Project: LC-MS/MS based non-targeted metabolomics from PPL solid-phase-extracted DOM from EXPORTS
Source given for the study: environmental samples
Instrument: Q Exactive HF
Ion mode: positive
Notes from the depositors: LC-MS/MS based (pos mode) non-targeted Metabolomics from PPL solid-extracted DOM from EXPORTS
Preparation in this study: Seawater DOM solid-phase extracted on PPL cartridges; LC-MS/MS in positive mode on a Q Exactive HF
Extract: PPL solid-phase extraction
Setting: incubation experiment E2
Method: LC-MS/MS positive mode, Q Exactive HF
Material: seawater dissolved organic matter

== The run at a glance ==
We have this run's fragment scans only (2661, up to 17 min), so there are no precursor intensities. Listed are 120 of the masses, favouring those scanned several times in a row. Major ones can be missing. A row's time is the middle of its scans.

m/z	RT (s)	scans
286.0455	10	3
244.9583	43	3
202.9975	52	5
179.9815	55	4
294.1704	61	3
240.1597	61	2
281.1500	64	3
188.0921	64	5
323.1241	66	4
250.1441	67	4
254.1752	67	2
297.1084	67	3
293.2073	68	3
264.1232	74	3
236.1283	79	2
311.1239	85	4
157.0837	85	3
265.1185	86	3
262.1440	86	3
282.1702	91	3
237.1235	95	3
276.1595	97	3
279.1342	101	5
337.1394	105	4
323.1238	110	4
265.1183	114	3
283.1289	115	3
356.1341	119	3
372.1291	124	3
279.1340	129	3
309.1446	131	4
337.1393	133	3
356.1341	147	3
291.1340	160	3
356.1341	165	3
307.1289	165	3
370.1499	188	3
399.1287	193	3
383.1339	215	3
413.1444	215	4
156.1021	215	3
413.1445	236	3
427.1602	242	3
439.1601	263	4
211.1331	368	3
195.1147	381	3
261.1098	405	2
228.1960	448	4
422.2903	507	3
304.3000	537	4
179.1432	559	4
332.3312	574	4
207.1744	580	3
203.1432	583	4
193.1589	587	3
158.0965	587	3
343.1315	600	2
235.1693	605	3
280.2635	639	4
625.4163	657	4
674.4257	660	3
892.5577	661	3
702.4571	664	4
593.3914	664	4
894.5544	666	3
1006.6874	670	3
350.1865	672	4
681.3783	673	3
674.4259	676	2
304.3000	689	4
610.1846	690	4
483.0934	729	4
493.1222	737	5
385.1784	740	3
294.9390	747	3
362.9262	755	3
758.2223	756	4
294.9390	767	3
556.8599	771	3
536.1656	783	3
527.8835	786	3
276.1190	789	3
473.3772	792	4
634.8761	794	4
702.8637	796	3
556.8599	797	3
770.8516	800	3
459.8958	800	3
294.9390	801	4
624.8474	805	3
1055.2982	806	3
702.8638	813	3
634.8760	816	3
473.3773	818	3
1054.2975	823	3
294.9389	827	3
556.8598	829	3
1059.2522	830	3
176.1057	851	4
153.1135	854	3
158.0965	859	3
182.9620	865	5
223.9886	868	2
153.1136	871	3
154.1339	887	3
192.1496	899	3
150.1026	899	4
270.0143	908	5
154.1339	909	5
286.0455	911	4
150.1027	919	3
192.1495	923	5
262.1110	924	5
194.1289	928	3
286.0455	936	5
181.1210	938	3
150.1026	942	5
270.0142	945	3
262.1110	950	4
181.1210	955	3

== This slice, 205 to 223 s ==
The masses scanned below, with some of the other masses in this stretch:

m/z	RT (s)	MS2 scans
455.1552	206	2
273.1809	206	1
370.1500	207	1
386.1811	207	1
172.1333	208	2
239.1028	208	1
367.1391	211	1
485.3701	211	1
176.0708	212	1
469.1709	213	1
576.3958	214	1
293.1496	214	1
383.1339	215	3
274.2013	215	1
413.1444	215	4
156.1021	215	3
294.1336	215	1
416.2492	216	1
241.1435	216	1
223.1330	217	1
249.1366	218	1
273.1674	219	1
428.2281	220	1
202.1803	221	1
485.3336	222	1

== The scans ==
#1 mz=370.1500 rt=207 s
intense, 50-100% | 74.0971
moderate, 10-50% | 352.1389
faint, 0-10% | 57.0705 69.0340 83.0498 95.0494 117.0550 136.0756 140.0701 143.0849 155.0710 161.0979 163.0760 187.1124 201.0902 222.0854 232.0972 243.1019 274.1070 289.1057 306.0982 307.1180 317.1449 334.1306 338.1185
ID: Ion formula probably C17H24NO8+.
Annotated peaks: 307.1180: C16H19O6+; 306.0982: C15H16NO6+; 74.0971: C4H12N+; 57.0705: C4H9+

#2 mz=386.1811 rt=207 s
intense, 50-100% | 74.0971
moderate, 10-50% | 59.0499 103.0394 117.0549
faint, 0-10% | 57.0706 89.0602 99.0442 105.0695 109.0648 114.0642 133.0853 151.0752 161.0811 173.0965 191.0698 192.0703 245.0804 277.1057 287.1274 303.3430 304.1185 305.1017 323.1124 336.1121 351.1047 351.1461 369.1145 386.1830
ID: Ion formula probably C18H28NO8+.
Annotated peaks: 386.1830: C18H28NO8+ (precursor); 117.0549: C5H9O3+; 103.0394: C4H7O3+; 59.0499: C3H7O+; 57.0706: C4H9+

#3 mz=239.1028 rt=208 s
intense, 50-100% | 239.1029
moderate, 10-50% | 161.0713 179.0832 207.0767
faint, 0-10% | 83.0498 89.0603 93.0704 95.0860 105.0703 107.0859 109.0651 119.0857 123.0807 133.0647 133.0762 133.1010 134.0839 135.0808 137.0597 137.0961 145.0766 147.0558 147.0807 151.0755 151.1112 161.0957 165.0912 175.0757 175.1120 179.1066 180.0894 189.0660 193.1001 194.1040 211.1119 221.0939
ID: Likely formula C11H14N2O4 ([M+H]+, ion C11H15N2O4+).
Annotated peaks: 239.1029: C11H15N2O4+ (precursor); 207.0767: C10H11N2O3+; 189.0660: C10H9N2O2+; 180.0894: C9H12N2O2+•; 165.0912: C10H13O2+; 161.0713: C9H9N2O+; 151.0755: C9H11O2+; 147.0807: C10H11O+; 147.0558: C8H7N2O+; 137.0961: C9H13O+; 137.0597: C8H9O2+; 135.0808: C9H11O+; 133.1010: C10H13+; 133.0762: C8H9N2+; 133.0647: C9H9O+; 123.0807: C8H11O+; 119.0857: C9H11+; 109.0651: C7H9O+; 107.0859: C8H11+; 105.0703: C8H9+; 93.0704: C7H9+; 89.0603: C4H9O2+
Chance of each structure for C11H14N2O4 [M+H]+: 3-[5-(3-methoxy-3-oxopropyl)pyrazin-2-yl]propanoic acid, COC(=O)CCc1cnc(CCC(=O)O)cn1: 0.17; other: 0.83

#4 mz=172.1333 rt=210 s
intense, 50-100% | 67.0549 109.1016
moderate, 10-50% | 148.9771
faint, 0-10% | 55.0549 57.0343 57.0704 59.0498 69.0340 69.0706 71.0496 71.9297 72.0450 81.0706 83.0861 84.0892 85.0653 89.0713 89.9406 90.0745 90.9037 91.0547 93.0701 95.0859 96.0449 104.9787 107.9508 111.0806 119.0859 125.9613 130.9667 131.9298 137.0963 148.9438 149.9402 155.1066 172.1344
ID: Likely formula C9H14O2 ([M+NH4]+, ion C9H18NO2+).
Annotated peaks: 172.1344: C9H18NO2+ (precursor); 155.1066: C9H15O2+; 137.0963: C9H13O+; 119.0859: C9H11+; 109.1016: C8H13+; 95.0859: C7H11+; 83.0861: C6H11+; 81.0706: C6H9+; 71.0496: C4H7O+; 67.0549: C5H7+; 59.0498: C3H7O+; 55.0549: C4H7+

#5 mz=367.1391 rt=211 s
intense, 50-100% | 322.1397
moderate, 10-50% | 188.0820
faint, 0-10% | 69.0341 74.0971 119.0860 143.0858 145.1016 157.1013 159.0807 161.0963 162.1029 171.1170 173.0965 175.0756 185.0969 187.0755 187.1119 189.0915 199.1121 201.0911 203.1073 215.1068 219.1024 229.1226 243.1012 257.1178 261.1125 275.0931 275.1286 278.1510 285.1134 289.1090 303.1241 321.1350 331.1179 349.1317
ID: The ion is C18H23O8+. This scan alone may not settle the call.

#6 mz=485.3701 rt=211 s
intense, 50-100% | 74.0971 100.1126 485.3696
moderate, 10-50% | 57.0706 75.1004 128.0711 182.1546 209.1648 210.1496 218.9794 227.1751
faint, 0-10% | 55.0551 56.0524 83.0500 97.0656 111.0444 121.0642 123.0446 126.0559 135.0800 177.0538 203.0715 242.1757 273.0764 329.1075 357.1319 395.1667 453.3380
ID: Likely formula C25H48N4O5 ([M+H]+, ion C25H49N4O5+). This scan alone may not settle the call.
Annotated peaks: 485.3696: C25H49N4O5+ (precursor); 242.1757: C13H24NO3+; 210.1496: C12H20NO2+; 209.1648: C12H21N2O+; 203.0715: C12H11O3+; 182.1546: C11H20NO+; 135.0800: C9H11O+; 128.0711: C6H10NO2+; 126.0559: C6H8NO2+; 123.0446: C7H7O2+; 111.0444: C6H7O2+; 100.1126: C6H14N+; 97.0656: C6H9O+; 83.0500: C5H7O+; 74.0971: C4H12N+; 57.0706: C4H9+; 55.0551: C4H7+

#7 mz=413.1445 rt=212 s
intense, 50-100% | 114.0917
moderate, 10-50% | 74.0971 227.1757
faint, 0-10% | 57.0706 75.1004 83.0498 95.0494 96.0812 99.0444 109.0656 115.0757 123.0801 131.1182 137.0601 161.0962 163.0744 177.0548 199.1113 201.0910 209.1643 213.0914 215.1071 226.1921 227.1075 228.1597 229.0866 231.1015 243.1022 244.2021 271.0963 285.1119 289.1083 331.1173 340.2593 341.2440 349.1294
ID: The ion is C19H25O10+. This scan alone may not settle the call. Much of the strong signal is not assigned to this ion.

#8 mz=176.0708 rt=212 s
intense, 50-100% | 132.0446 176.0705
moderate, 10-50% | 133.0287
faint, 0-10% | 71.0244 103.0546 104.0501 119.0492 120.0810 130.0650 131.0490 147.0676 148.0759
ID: The ion is C10H10NO2+.
Annotated peaks: 176.0705: C10H10NO2+ (precursor); 148.0759: C9H10NO+; 133.0287: C8H5O2+; 132.0446: C8H6NO+; 130.0650: C9H8N+

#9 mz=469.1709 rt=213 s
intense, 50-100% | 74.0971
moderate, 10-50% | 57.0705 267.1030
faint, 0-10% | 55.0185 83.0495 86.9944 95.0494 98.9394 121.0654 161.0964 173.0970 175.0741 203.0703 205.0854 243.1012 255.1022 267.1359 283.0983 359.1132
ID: By mass alone: 121.0654 C8H9O+, 95.0494 C6H7O+, 83.0495 C5H7O+, 74.0971 C4H12N+, 57.0705 C4H9+, 55.0185 C3H3O+. Formula: undetermined. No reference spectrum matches.

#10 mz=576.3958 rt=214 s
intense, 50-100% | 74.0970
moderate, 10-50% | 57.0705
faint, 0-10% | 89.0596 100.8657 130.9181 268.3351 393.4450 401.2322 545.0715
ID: By mass alone: 89.0596 C4H9O2+, 74.0970 C4H12N+, 57.0705 C4H9+. Formula: undetermined. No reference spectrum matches.

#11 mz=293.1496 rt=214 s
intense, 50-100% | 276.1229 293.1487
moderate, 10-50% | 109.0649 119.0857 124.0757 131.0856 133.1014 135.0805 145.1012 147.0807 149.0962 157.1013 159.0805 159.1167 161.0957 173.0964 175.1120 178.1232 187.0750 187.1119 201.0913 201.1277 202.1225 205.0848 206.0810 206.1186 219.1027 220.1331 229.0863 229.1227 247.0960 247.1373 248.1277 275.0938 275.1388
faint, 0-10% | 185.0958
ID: Mass differences fit NH3 to 276.1229, H2O to 275.1388, CH3NO to 248.1277. By mass alone: 159.0805 C11H11O+, 157.1013 C12H13+, 149.0962 C10H13O+, 145.1012 C11H13+, 135.0805 C9H11O+, 133.1014 C10H13+, 131.0856 C10H11+, 124.0757 C7H10NO+, 119.0857 C9H11+, 109.0649 C7H9O+. Formula: undetermined. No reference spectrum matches.

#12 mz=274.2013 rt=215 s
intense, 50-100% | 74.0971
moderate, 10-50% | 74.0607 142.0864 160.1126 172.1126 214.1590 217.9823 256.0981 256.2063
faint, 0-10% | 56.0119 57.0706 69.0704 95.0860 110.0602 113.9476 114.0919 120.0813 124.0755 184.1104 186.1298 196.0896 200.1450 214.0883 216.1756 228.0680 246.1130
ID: Ion formula probably C14H28NO4+.
Annotated peaks: 172.1126: C12H14N+; 160.1126: C11H14N+; 142.0864: C7H12NO2+; 124.0755: C7H10NO+; 120.0813: C8H10N+; 114.0919: C6H12NO+; 110.0602: C6H8NO+; 95.0860: C7H11+; 74.0971: C4H12N+; 74.0607: C3H8NO+; 69.0704: C5H9+; 57.0706: C4H9+

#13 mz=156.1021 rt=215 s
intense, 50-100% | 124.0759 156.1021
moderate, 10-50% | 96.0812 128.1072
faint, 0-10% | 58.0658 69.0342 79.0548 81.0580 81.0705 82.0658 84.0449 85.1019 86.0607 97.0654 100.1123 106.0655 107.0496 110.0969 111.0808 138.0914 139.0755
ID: The ion is C8H14NO2+.
Annotated peaks: 156.1021: C8H14NO2+ (precursor); 139.0755: C8H11O2+; 138.0914: C8H12NO+; 128.1072: C7H14NO+; 124.0759: C7H10NO+; 111.0808: C7H11O+; 106.0655: C7H8N+; 96.0812: C6H10N+; 81.0705: C6H9+; 79.0548: C6H7+

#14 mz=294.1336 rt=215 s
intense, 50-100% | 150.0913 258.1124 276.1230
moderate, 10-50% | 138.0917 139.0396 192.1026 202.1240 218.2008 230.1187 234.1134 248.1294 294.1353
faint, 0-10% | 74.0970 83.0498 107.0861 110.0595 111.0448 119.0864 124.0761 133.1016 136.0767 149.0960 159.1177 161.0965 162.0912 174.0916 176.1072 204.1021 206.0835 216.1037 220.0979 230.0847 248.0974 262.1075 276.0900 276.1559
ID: Likely formula C15H19NO5 ([M+H]+, ion C15H20NO5+).
Annotated peaks: 294.1353: C15H20NO5+ (precursor); 276.1230: C15H18NO4+; 262.1075: C14H16NO4+; 248.1294: C14H18NO3+; 234.1134: C13H16NO3+; 230.1187: C14H16NO2+; 220.0979: C12H14NO3+; 204.1021: C12H14NO2+; 202.1240: C13H16NO+; 192.1026: C11H14NO2+; 176.1072: C11H14NO+; 174.0916: C11H12NO+; 162.0912: C10H12NO+; 161.0965: C11H13O+; 159.1177: C12H15+; 150.0913: C9H12NO+; 149.0960: C10H13O+; 139.0396: C7H7O3+; 138.0917: C8H12NO+; 136.0767: C8H10NO+; 133.1016: C10H13+; 124.0761: C7H10NO+; 119.0864: C9H11+; 111.0448: C6H7O2+; 110.0595: C6H8NO+; 107.0861: C8H11+; 83.0498: C5H7O+; 74.0970: C4H12N+

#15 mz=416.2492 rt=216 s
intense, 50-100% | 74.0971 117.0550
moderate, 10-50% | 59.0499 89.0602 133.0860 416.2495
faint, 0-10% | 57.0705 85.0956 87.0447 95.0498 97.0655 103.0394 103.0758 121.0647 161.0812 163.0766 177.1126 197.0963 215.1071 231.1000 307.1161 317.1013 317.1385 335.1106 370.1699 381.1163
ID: The ion is C17H38NO10+. Likely class: Carboxylic acids and derivatives.
Annotated peaks: 416.2495: C17H38NO10+ (precursor); 133.0860: C6H13O3+; 117.0550: C5H9O3+; 103.0758: C5H11O2+; 103.0394: C4H7O3+; 89.0602: C4H9O2+; 87.0447: C4H7O2+; 59.0499: C3H7O+; 57.0705: C4H9+

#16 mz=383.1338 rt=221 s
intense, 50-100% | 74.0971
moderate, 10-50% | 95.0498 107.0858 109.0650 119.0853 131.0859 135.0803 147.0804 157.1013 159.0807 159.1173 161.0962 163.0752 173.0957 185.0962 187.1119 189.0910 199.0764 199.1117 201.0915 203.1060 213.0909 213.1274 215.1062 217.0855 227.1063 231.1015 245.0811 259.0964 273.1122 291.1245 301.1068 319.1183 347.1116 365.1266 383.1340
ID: Likely formula C18H22O9 ([M+H]+, ion C18H23O9+).
Annotated peaks: 383.1340: C18H23O9+ (precursor); 319.1183: C17H19O6+; 291.1245: C16H19O5+; 273.1122: C16H17O4+; 245.0811: C14H13O4+; 231.1015: C14H15O3+; 213.1274: C15H17O+; 213.0909: C14H13O2+; 201.0915: C13H13O2+; 199.1117: C14H15O+; 199.0764: C13H11O2+; 189.0910: C12H13O2+; 187.1119: C13H15O+; 185.0962: C13H13O+; 163.0752: C10H11O2+; 161.0962: C11H13O+; 159.1173: C12H15+; 159.0807: C11H11O+; 157.1013: C12H13+; 147.0804: C10H11O+; 135.0803: C9H11O+; 131.0859: C10H11+; 119.0853: C9H11+; 109.0650: C7H9O+; 107.0858: C8H11+; 95.0498: C6H7O+

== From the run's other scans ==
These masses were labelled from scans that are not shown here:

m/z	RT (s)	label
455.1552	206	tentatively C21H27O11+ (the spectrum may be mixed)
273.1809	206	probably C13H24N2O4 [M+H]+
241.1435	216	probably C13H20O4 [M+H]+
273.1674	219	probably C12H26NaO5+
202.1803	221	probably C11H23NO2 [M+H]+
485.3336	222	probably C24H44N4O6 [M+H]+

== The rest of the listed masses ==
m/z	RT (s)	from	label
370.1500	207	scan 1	tentatively C17H24NO8+
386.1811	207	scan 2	tentatively C18H28NO8+
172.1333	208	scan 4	probably C9H14O2 [M+NH4]+
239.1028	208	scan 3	probably C11H14N2O4 [M+H]+
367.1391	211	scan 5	probably C18H23O8+
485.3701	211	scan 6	probably C25H48N4O5 [M+H]+
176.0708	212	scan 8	C10H10NO2+
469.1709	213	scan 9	unknown
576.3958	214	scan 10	unknown
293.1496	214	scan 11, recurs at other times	unknown (perhaps background, or a peak's tail)
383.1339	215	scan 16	probably C18H22O9 [M+H]+
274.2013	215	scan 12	tentatively C14H28NO4+
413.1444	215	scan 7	probably C19H25O10+ (the spectrum may be mixed)
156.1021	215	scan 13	C8H14NO2+
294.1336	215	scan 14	probably C15H19NO5 [M+H]+
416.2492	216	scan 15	C17H38NO10+
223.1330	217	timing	probably [M+H-H2O]+ of the molecule that gives 241.1435 (C13H20O4)
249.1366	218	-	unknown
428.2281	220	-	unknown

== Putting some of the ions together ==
- At 216 s, 2 masses probably come from one molecule, C13H20O4: 241.1435 [M+H]+ and 223.1330 [M+H-H2O]+.